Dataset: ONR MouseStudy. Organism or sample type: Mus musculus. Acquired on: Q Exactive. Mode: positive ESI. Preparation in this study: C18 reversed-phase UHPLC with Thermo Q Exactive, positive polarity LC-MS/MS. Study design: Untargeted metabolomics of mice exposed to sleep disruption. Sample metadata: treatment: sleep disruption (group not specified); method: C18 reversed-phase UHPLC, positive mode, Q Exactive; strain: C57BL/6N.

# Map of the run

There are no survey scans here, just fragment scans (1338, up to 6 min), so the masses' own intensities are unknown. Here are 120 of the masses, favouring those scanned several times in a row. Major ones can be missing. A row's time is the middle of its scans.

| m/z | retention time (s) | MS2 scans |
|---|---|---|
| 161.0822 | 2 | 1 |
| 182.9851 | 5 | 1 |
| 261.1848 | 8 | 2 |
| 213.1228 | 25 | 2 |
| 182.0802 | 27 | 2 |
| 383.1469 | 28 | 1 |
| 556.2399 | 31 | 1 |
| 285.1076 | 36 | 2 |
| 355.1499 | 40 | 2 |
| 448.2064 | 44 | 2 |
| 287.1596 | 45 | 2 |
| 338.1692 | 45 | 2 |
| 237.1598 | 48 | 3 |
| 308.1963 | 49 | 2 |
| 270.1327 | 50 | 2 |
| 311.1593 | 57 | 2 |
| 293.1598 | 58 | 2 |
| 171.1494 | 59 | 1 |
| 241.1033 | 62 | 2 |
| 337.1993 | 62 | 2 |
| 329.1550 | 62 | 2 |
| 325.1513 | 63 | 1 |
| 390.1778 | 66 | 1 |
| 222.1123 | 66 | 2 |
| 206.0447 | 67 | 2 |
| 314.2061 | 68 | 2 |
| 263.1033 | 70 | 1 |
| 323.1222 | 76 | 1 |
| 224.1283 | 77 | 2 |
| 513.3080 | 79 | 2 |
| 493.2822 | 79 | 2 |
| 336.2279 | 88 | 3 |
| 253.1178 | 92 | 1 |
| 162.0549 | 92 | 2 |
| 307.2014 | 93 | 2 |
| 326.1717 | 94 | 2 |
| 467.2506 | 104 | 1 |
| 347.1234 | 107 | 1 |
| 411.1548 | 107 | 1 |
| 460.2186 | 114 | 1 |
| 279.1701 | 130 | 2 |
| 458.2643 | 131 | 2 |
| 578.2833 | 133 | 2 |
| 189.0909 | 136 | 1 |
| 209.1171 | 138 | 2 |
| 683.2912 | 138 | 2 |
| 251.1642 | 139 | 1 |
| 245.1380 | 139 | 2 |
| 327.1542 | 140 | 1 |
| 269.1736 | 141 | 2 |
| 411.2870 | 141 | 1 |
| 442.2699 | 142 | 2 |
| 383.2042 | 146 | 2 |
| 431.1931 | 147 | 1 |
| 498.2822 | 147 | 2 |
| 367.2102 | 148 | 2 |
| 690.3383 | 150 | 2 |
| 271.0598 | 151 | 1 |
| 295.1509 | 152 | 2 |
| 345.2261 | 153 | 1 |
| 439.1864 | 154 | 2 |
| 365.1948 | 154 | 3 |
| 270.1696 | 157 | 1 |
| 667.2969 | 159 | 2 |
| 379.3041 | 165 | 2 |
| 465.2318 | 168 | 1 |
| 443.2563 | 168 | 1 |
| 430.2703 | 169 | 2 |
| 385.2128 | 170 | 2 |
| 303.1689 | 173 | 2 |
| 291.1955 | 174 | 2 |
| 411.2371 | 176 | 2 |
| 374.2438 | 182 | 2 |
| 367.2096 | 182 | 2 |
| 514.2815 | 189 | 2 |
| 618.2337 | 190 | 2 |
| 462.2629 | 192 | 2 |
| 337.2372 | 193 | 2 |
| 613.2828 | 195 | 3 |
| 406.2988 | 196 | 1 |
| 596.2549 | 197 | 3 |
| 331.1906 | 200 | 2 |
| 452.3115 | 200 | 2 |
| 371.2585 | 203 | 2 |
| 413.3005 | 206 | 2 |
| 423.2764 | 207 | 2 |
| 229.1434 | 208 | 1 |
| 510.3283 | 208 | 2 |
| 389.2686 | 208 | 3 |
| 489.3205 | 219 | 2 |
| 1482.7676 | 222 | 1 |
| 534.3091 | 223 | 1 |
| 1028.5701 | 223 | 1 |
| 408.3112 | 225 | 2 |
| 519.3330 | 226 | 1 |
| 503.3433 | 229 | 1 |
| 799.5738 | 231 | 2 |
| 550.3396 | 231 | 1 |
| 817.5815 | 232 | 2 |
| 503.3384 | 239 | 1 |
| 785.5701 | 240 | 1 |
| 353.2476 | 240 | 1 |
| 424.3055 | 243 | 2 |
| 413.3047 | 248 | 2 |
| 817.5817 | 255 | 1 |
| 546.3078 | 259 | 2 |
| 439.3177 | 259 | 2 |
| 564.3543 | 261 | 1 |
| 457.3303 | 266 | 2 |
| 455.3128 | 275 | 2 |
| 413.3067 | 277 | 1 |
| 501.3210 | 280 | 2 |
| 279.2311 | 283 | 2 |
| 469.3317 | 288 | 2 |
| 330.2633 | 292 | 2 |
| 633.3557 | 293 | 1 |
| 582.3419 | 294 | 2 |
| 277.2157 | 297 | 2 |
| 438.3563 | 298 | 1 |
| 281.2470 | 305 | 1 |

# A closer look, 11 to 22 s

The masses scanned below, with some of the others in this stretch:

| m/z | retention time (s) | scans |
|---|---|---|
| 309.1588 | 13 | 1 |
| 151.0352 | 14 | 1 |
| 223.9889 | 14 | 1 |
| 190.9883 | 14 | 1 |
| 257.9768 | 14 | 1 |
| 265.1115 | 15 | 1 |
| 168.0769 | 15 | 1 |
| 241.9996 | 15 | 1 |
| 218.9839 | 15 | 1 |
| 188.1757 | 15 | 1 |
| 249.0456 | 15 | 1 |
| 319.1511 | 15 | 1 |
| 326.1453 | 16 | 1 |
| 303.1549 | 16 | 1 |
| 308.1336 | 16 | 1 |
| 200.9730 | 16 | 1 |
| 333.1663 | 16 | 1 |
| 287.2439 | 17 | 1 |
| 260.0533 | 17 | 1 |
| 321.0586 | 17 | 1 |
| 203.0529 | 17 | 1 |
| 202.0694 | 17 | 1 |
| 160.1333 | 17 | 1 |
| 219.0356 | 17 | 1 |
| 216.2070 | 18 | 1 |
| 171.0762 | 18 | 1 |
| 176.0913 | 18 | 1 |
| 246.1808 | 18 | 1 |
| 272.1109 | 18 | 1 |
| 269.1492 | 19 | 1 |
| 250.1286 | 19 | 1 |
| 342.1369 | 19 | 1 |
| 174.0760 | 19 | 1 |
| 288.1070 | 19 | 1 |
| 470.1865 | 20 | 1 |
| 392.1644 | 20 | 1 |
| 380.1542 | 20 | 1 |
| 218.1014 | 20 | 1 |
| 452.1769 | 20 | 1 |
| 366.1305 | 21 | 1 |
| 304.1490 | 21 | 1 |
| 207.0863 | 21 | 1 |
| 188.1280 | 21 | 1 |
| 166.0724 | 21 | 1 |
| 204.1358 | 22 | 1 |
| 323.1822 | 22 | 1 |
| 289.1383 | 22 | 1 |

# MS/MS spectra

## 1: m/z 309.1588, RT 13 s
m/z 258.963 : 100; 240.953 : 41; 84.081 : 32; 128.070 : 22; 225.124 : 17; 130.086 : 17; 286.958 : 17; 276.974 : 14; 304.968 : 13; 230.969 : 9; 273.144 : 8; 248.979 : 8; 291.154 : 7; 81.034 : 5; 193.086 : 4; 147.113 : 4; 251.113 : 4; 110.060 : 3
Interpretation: Small ions: 84.081 C5H10N+, 81.034 C5H5O+. Possible markers: 84.081 (lysine or pipecolate immonium).

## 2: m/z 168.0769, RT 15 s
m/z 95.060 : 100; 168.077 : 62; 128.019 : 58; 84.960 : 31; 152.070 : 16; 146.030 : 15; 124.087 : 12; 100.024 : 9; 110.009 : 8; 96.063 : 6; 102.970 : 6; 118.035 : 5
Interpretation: [M+H]+ of C7H9N3O2, probably Spinacine, O=C(O)C1Cc2[nH]cnc2CN1.

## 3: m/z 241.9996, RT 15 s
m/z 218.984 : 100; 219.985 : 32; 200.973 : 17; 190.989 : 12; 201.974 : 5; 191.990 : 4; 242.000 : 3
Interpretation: Reads as inorganic or metal-containing ion. Estimated probability 0.80.

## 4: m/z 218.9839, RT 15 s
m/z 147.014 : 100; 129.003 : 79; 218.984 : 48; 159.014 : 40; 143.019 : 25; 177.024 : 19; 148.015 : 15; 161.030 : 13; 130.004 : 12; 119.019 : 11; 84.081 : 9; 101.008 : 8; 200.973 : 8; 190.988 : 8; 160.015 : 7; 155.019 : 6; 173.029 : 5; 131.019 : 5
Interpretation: Tentative composition C7H4N2NaO3S+. This spectrum alone may not be enough to confirm it. Much of the strong signal is not assigned to this ion.

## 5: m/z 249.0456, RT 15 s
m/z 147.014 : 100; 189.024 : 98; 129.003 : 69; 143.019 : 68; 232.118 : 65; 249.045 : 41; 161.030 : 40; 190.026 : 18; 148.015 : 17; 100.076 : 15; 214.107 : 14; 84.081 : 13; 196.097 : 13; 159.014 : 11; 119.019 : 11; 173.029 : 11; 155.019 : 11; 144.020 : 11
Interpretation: Neutral losses: C2H4O2 to 189.024.

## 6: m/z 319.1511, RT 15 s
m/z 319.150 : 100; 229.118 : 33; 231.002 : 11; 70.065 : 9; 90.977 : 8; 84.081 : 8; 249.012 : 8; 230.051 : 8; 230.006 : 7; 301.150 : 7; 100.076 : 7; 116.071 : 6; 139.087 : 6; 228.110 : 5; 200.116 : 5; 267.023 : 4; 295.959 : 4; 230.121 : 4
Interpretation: Neutral losses: C6H12O6 to 139.087, C8H13NO5 to 116.071. Small ions: 116.071 C5H10NO2+, 84.081 C5H10N+, 70.065 C4H8N+. Possible markers: 84.081 (lysine or pipecolate immonium), 70.065 (proline immonium).

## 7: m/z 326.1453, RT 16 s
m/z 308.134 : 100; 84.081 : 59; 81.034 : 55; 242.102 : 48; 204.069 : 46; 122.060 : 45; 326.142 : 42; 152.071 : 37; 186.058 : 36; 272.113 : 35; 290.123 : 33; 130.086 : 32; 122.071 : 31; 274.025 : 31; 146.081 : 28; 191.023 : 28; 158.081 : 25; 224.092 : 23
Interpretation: Likely formula C12H23NO9 ([M+H]+, ion C12H24NO9+). Estimated probability 0.92.
Fragment ions: 81.034: C5H5O+ | 84.081: C5H10N+ | 122.060: C7H8NO+ | 130.086: C6H12NO2+ loss of C6H12O7 | 146.081: C6H12NO3+ loss of C6H12O6 | 152.071: C8H10NO2+ | 158.081: C7H12NO3+ loss of C5H12O6 | 224.092: C11H14NO4+ | 242.102: C11H16NO5+ | 272.113: C12H18NO6+ loss of 3 H2O | 290.123: C12H20NO7+ loss of 2 H2O | 308.134: C12H22NO8+ loss of H2O | 326.142: C12H24NO9+ (precursor)

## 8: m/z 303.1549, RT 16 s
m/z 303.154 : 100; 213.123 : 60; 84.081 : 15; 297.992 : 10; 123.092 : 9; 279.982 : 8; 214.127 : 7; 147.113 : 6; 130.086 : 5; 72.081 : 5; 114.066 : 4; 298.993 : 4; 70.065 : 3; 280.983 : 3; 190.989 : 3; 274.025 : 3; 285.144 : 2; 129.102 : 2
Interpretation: Neutral losses: C6H12O6 to 123.092. Tentative formulas, best first: C13H23N2O6+, score 0.73. The first would be C13H22N2O6 as [M+H]+. Under C13H23N2O6+: assigned product ions: 213.123 C10H17N2O3+, 147.113 C6H15N2O2+, 130.086 C6H12NO2+, 123.092 C7H11N2+, 84.081 C5H10N+, 72.081 C4H10N+, 70.065 C4H8N+.

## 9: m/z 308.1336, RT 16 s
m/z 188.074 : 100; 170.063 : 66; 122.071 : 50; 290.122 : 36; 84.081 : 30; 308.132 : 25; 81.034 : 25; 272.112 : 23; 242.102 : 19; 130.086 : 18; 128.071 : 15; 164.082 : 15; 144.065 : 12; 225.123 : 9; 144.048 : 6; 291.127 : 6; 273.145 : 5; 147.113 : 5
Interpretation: Comes out with scan 7, and the two masses fit one molecule, C12H23NO9, as [M+H]+ there and [M+H-H2O]+ here. The ion is then C12H22NO8+.

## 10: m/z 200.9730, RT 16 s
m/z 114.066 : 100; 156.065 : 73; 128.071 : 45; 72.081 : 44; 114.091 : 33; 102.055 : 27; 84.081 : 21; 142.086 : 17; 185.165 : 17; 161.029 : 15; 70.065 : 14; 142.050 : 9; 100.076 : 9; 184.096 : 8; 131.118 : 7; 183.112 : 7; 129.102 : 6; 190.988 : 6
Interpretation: Not annotated.

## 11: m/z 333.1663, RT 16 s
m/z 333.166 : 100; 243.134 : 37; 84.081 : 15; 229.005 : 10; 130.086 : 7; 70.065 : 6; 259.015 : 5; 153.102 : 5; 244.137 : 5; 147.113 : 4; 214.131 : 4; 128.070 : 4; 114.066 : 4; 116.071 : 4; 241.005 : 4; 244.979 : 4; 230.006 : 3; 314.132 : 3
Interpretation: Neutral losses: C6H12O6 to 153.102, C8H13NO5 to 130.086. Small ions: 147.113 C6H15N2O2+, 116.071 C5H10NO2+, 84.081 C5H10N+, 70.065 C4H8N+. Possible markers: 84.081 (lysine or pipecolate immonium), 70.065 (proline immonium). Tentative formulas, best first: C14H25N2O7+, score 0.18; C15H21N6O3+, score 0.16.

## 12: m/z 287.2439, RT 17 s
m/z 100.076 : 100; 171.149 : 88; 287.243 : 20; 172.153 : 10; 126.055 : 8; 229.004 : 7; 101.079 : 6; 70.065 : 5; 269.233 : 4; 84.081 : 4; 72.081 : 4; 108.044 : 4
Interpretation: [M+H]+ of C14H30N4O2, probably N1,N12-Diacetylspermine, CC(=O)NCCCNCCCCNCCCNC(C)=O. Estimated probability 0.72. Likely class: Carboximidic acids and derivatives.
Fragment ions: 70.065: C4H8N+ | 100.076: C5H10NO+ from *CCCNC(C)=O | 126.055: C6H8NO2+ | 171.149: C9H19N2O+ from *CCCCNCCCNC(C)=O | 269.233: C14H29N4O+ loss of H2O | 287.243: C14H31N4O2+ (precursor)
Chance of each structure for C14H30N4O2 [M+H]+: N1,N12-Diacetylspermine, CC(=O)NCCCNCCCCNCCCNC(C)=O, p=0.72 | other, p=0.28

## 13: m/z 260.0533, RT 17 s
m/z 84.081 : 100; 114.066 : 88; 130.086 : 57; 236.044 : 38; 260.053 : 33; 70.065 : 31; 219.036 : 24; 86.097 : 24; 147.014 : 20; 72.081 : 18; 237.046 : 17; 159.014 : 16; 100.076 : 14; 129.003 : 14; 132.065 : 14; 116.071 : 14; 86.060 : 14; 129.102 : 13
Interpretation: Small ions: 132.065 C5H10NO3+, 116.071 C5H10NO2+, 86.060 C4H8NO+, 72.081 C4H10N+, 70.065 C4H8N+. Possible markers: 70.065 (proline immonium).

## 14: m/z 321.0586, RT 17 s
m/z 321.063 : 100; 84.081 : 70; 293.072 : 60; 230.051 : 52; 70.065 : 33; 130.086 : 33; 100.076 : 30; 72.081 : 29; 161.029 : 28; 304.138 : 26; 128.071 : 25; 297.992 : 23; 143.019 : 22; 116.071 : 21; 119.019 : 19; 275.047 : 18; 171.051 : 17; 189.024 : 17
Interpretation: Small ions: 116.071 C5H10NO2+, 84.081 C5H10N+, 72.081 C4H10N+, 70.065 C4H8N+. Possible markers: 84.081 (lysine or pipecolate immonium), 70.065 (proline immonium).

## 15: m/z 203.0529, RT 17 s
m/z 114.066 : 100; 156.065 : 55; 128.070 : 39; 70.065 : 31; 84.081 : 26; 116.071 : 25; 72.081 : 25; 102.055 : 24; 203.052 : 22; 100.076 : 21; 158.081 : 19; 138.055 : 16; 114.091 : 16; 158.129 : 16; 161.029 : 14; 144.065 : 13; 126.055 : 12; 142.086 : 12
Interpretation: No confident match or formula.

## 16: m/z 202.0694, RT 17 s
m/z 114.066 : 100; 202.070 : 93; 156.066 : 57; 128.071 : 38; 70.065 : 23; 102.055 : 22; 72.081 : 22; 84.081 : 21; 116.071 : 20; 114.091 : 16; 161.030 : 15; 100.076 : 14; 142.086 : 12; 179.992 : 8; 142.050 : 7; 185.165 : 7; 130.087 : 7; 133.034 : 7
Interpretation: Likely formula C8H11NO5 ([M+H]+, ion C8H12NO5+). Estimated probability 0.74. Likely class: Carboxylic acids and derivatives.
Fragment ions: 70.065: C4H8N+ loss of C4H4O5 | 72.081: C4H10N+ loss of C4H2O5 | 84.081: C5H10N+ loss of C3H2O5 | 100.076: C5H10NO+ loss of C3H2O4 | 102.055: C4H8NO2+ loss of C4H4O3 | 114.091: C6H12NO+ loss of C2O4 | 116.071: C5H10NO2+ loss of C3H2O3 | 128.071: C6H10NO2+ loss of C2H2O3 | 130.087: C6H12NO2+ loss of C2O3 | 142.050: C6H8NO3+ loss of C2H4O2 | 156.066: C7H10NO3+ loss of CH2O2 | 202.070: C8H12NO5+ (precursor)

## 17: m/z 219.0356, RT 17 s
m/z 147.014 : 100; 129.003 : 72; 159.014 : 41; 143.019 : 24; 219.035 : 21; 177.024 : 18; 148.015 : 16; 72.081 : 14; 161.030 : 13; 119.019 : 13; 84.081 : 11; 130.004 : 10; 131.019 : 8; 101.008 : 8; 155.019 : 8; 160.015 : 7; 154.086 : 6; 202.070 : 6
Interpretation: Neutral losses: C2H2O to 177.024, C2H4O2 to 159.014.

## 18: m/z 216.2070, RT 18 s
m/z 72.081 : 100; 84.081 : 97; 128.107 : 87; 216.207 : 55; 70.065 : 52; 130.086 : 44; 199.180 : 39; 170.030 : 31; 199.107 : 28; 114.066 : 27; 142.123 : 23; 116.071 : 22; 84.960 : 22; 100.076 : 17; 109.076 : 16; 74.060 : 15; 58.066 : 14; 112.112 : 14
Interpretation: Likely formula C11H25N3O ([M+H]+, ion C11H26N3O+). Estimated probability 0.95. Likely class: Carboximidic acids and derivatives.
Fragment ions: 58.066: C3H8N+ loss of C8H18N2O | 70.065: C4H8N+ loss of C7H18N2O | 72.081: C4H10N+ loss of C7H16N2O | 74.060: C3H8NO+ loss of C8H18N2 | 84.081: C5H10N+ loss of C6H16N2O | 100.076: C5H10NO+ loss of C6H16N2 | 109.076: C6H9N2+ | 112.112: C7H14N+ loss of C4H12N2O | 128.107: C7H14NO+ loss of C4H12N2 | 142.123: C8H16NO+ loss of C3H10N2 | 199.180: C11H23N2O+ loss of NH3 | 216.207: C11H26N3O+ (precursor)

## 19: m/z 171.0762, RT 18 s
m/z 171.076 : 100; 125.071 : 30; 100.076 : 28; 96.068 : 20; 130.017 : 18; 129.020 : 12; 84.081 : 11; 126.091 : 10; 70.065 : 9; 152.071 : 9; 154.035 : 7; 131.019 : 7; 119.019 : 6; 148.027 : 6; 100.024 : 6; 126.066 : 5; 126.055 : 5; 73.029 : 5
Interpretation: Tentative composition C7H11N2O3+. Another ion of the same compound would help confirm this. Estimated probability 0.69.
Fragment ions: 70.065: C4H8N+ loss of C3H3NO3 | 73.029: C3H5O2+ loss of C4H6N2O | 84.081: C5H10N+ loss of C2HNO3 | 100.076: C5H10NO+ loss of C2HNO2 | 125.071: C6H9N2O+ loss of CH2O2 | 126.055: C6H8NO2+ loss of CH3NO | 171.076: C7H11N2O3+ (precursor)

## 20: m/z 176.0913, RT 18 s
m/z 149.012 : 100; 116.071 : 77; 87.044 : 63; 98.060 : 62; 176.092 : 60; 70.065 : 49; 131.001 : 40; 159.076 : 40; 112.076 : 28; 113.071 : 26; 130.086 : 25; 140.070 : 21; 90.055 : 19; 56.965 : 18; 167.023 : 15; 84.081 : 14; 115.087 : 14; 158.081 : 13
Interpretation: Likely formula C7H13NO4 ([M+H]+, ion C7H14NO4+). Estimated probability 0.94. Likely class: Carboxylic acids and derivatives.
Fragment ions: 70.065: C4H8N+ loss of C3H6O4 | 84.081: C5H10N+ loss of C2H4O4 | 87.044: C4H7O2+ loss of C3H7NO2 | 90.055: C3H8NO2+ loss of C4H6O2 | 98.060: C5H8NO+ loss of C2H6O3 | 112.076: C6H10NO+ loss of CH2O2 + H2O | 116.071: C5H10NO2+ loss of C2H4O2 | 130.086: C6H12NO2+ loss of CH2O2 | 140.070: C7H10NO2+ loss of 2 H2O | 158.081: C7H12NO3+ loss of H2O | 176.092: C7H14NO4+ (precursor)
Chance of each structure for C7H13NO4 [M+H]+: Spermidic acid, O=C(O)CCCNCCC(=O)O, p=0.15 | CC(CC(=O)O)NC(C)C(=O)O, p=0.05 | other, p=0.80

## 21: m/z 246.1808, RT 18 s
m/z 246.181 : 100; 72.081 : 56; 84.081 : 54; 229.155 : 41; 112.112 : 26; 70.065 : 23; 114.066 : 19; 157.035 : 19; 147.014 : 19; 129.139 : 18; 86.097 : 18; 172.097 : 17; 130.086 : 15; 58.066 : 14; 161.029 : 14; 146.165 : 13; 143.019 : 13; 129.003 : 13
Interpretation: Likely formula C11H23N3O3 ([M+H]+, ion C11H24N3O3+). Estimated probability 0.94. Likely class: Carboxylic acids and derivatives.
Fragment ions: 58.066: C3H8N+ loss of C8H16N2O3 | 70.065: C4H8N+ loss of C7H16N2O3 | 72.081: C4H10N+ loss of C7H14N2O3 | 84.081: C5H10N+ loss of C6H14N2O3 | 86.097: C5H12N+ loss of C6H12N2O3 | 112.112: C7H14N+ loss of C4H10N2O3 | 114.066: C4H8N3O+ loss of C7H16O2 | 129.139: C7H17N2+ loss of C4H7NO3 | 130.086: C6H12NO2+ loss of C5H12N2O | 146.165: C7H20N3+ loss of C4H4O3 | 172.097: C8H14NO3+ loss of C3H10N2 | 229.155: C11H21N2O3+ loss of NH3 | 246.181: C11H24N3O3+ (precursor)
Chance of each structure for C11H23N3O3 [M+H]+: N8-succinylspermidine, NCCCNCCCCNC(=O)CCC(=O)O, p=0.45 | other, p=0.55

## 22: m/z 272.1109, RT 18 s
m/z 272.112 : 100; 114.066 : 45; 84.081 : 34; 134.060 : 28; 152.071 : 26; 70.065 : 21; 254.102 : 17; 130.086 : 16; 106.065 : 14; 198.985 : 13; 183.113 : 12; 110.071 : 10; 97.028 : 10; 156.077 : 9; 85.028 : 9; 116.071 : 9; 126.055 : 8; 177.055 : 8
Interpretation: Tentative composition C10H19NNaO6+. Another ion of the same compound would help confirm this. Estimated probability 0.79.
Fragment ions: 70.065: C4H8N+ | 84.081: C5H10N+ loss of C5H9NaO6 | 85.028: C4H5O2+ loss of C6H14NNaO4 | 97.028: C5H5O2+ | 106.065: C7H8N+ | 126.055: C6H8NO2+ | 130.086: C6H12NO2+ loss of C4H7NaO4 | 134.060: C8H8NO+ | 152.071: C8H10NO2+ | 177.055: C10H9O3+ | 272.112: C10H19NNaO6+ (precursor)

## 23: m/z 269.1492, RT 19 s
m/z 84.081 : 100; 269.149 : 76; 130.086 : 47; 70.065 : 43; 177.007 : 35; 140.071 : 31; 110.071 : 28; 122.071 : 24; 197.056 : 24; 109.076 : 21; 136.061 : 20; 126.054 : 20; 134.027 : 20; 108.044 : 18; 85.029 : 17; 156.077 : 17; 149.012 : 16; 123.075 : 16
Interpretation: Small ions: 122.071 C6H8N3+, 109.076 C6H9N2+, 85.029 C4H5O2+, 84.081 C5H10N+, 70.065 C4H8N+. Possible markers: 84.081 (lysine or pipecolate immonium), 70.065 (proline immonium). Tentative formulas, best first: C13H21N2O4+, score 0.12.

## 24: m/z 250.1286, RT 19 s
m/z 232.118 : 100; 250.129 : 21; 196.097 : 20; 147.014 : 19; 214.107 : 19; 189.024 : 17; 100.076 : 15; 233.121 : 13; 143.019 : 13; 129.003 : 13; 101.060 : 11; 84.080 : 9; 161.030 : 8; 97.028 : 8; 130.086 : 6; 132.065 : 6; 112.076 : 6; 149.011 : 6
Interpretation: Likely formula C10H19NO6 ([M+H]+, ion C10H20NO6+). Estimated probability 0.88.
Fragment ions: 84.080: C5H10N+ loss of C5H10O6 | 97.028: C5H5O2+ | 100.076: C5H10NO+ loss of C5H10O5 | 101.060: C5H9O2+ loss of C5H11NO4 | 112.076: C6H10NO+ loss of C4H10O5 | 130.086: C6H12NO2+ loss of C4H8O4 | 132.065: C5H10NO3+ loss of C5H10O3 | 196.097: C10H14NO3+ loss of 3 H2O | 214.107: C10H16NO4+ loss of 2 H2O | 232.118: C10H18NO5+ loss of H2O | 250.129: C10H20NO6+ (precursor)
Chance of each structure for C10H19NO6 [M+H]+: CC(C)C(NCC1(O)OCC(O)C1O)C(=O)O (in silico), p=0.12 | CC(C)C(NCC(=O)C(O)C(O)CO)C(=O)O, p=0.08 | other, p=0.80

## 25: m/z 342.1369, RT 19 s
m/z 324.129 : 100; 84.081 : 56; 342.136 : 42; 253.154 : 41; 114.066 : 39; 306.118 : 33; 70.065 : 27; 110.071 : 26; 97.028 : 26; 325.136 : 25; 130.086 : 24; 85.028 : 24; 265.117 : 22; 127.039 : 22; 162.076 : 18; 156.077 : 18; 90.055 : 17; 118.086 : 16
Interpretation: Tentative composition C12H24NO10+. A better scan would help confirm this. Estimated probability 0.72.
Fragment ions: 70.065: C4H8N+ | 84.081: C5H10N+ | 85.028: C4H5O2+ | 90.055: C3H8NO2+ | 97.028: C5H5O2+ | 118.086: C5H12NO2+ | 127.039: C6H7O3+ | 130.086: C6H12NO2+ | 162.076: C6H12NO4+ loss of C6H12O6 | 306.118: C12H20NO8+ loss of 2 H2O | 324.129: C12H22NO9+ loss of H2O | 342.136: C12H24NO10+ (precursor)

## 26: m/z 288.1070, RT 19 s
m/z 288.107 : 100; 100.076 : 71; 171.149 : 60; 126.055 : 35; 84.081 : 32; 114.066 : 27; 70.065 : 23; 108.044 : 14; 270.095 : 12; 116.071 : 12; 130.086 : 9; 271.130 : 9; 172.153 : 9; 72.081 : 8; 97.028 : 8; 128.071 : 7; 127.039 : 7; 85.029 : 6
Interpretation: Likely formula C10H19NO7 ([M+Na]+, ion C10H19NNaO7+). Another ion of the same compound would help confirm this. Estimated probability 0.70.
Fragment ions: 70.065: C4H8N+ | 72.081: C4H10N+ | 84.081: C5H10N+ | 85.029: C4H5O2+ | 97.028: C5H5O2+ | 100.076: C5H10NO+ loss of C5H9NaO6 | 108.044: C6H6NO+ | 116.071: C5H10NO2+ loss of C5H9NaO5 | 126.055: C6H8NO2+ | 127.039: C6H7O3+ | 128.071: C6H10NO2+ loss of C4H9NaO5 | 130.086: C6H12NO2+ loss of C4H7NaO5 | 270.095: C10H17NNaO6+ loss of H2O | 288.107: C10H19NNaO7+ (precursor)

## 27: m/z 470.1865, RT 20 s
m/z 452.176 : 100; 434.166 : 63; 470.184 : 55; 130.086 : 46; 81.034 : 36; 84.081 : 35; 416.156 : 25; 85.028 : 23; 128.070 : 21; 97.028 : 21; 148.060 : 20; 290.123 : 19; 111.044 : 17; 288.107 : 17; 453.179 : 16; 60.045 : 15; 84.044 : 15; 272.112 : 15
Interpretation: Tentative composition C18H32NO13+. Another ion of the same compound would help confirm this. Estimated probability 0.80.
Fragment ions: 60.045: C2H6NO+ | 81.034: C5H5O+ | 84.044: C4H6NO+ | 84.081: C5H10N+ | 85.028: C4H5O2+ | 97.028: C5H5O2+ | 111.044: C6H7O2+ | 128.070: C6H10NO2+ | 130.086: C6H12NO2+ | 148.060: C5H10NO4+ | 272.112: C12H18NO6+ loss of C6H14O7 | 288.107: C12H18NO7+ loss of C6H14O6 | 290.123: C12H20NO7+ loss of C6H12O6 | 416.156: C18H26NO10+ loss of 3 H2O | 434.166: C18H28NO11+ loss of 2 H2O | 452.176: C18H30NO12+ loss of H2O | 470.184: C18H32NO13+ (precursor)

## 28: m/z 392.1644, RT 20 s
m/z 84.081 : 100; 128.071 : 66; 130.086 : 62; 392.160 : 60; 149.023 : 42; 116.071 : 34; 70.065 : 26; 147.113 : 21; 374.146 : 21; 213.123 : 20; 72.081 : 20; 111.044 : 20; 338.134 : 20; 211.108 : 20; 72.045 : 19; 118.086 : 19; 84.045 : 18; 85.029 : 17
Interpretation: Neutral losses: 3 H2O to 338.134. Tentative formulas, best first: C19H26N3O4S+, score 0.50; C15H26N3O9+, score 0.42. The first would be C19H25N3O4S as [M+H]+. Under C19H26N3O4S+: fragments: 213.123 C10H17N2O3+, 211.108 C10H15N2O3+, 149.023 C8H5O3+, 147.113 C6H15N2O2+, 130.086 C6H12NO2+, 128.071 C6H10NO2+, 118.086 C5H12NO2+, 116.071 C5H10NO2+, 111.044 C6H7O2+, 85.029 C4H5O2+, 84.081 C5H10N+, 84.045 C4H6NO+, 72.081 C4H10N+, 72.045 C3H6NO+, 70.065 C4H8N+.

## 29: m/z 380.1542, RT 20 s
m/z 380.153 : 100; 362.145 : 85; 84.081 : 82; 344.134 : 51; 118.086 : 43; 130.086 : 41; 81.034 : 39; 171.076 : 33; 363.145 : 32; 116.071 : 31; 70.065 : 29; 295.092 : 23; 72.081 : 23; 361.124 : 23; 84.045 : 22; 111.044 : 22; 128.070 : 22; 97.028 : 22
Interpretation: Neutral losses: H2O to 362.145, 2 H2O to 344.134. Small ions: 118.086 C5H12NO2+, 116.071 C5H10NO2+, 84.081 C5H10N+, 84.045 C4H6NO+, 72.081 C4H10N+, 70.065 C4H8N+. Possible markers: 84.081 (lysine or pipecolate immonium), 84.045 (glutamate or glutamine fragment), 70.065 (proline immonium).

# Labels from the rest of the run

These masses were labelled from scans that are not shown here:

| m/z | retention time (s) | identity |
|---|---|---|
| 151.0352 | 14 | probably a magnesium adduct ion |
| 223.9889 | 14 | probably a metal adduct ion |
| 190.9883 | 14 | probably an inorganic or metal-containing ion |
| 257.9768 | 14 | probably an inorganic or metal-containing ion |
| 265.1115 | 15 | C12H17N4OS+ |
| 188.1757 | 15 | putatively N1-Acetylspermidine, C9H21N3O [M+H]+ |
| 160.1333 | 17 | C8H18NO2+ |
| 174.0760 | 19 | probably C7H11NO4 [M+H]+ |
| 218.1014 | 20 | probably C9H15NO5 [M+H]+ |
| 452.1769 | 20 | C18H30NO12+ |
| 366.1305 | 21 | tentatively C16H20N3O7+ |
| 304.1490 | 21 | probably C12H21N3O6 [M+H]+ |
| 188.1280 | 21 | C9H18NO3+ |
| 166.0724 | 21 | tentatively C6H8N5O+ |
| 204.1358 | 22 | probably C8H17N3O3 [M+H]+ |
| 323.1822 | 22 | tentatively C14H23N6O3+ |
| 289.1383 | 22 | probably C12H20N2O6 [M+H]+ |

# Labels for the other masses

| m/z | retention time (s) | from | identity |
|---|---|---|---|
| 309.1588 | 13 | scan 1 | unknown |
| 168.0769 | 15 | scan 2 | likely Spinacine, C7H9N3O2 [M+H]+ |
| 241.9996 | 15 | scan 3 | probably an inorganic or metal-containing ion |
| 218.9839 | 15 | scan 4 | tentatively C7H4N2NaO3S+ (the spectrum may be mixed) |
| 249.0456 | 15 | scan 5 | unknown |
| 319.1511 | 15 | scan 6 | unknown |
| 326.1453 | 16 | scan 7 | probably C12H23NO9 [M+H]+ |
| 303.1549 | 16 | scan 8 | unknown |
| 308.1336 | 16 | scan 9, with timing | probably [M+H-H2O]+ of the molecule that gives 326.1453 (C12H23NO9) |
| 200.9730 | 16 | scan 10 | unknown |
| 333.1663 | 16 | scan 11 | unknown |
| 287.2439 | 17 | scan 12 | likely N1,N12-Diacetylspermine, C14H30N4O2 [M+H]+ |
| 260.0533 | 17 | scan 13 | unknown |
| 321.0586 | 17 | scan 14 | unknown |
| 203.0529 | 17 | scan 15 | unknown |
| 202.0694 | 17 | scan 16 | probably C8H11NO5 [M+H]+ |
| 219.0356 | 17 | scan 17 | unknown |
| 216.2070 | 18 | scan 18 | probably C11H25N3O [M+H]+ |
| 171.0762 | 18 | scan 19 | tentatively C7H11N2O3+ |
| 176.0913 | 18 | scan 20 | probably C7H13NO4 [M+H]+ |
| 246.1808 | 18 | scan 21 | probably C11H23N3O3 [M+H]+ |
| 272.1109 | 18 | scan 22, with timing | probably [M+Na]+ of the molecule that gives 250.1286 (C10H19NO6) |
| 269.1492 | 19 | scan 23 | unknown |
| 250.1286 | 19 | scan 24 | probably C10H19NO6 [M+H]+ |
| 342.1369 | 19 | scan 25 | tentatively C12H24NO10+ |
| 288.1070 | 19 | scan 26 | probably C10H19NO7 [M+Na]+ |
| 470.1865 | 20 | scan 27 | tentatively C18H32NO13+ |
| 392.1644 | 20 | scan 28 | unknown |
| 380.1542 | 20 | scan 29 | unknown |
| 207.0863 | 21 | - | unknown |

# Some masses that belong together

- At 16 s, 2 masses probably come from one molecule, C12H23NO9: 326.1453 [M+H]+ and 308.1336 [M+H-H2O]+.
- At 19 s, 2 masses probably come from one molecule, C10H19NO6: 250.1286 [M+H]+ and 272.1109 [M+Na]+.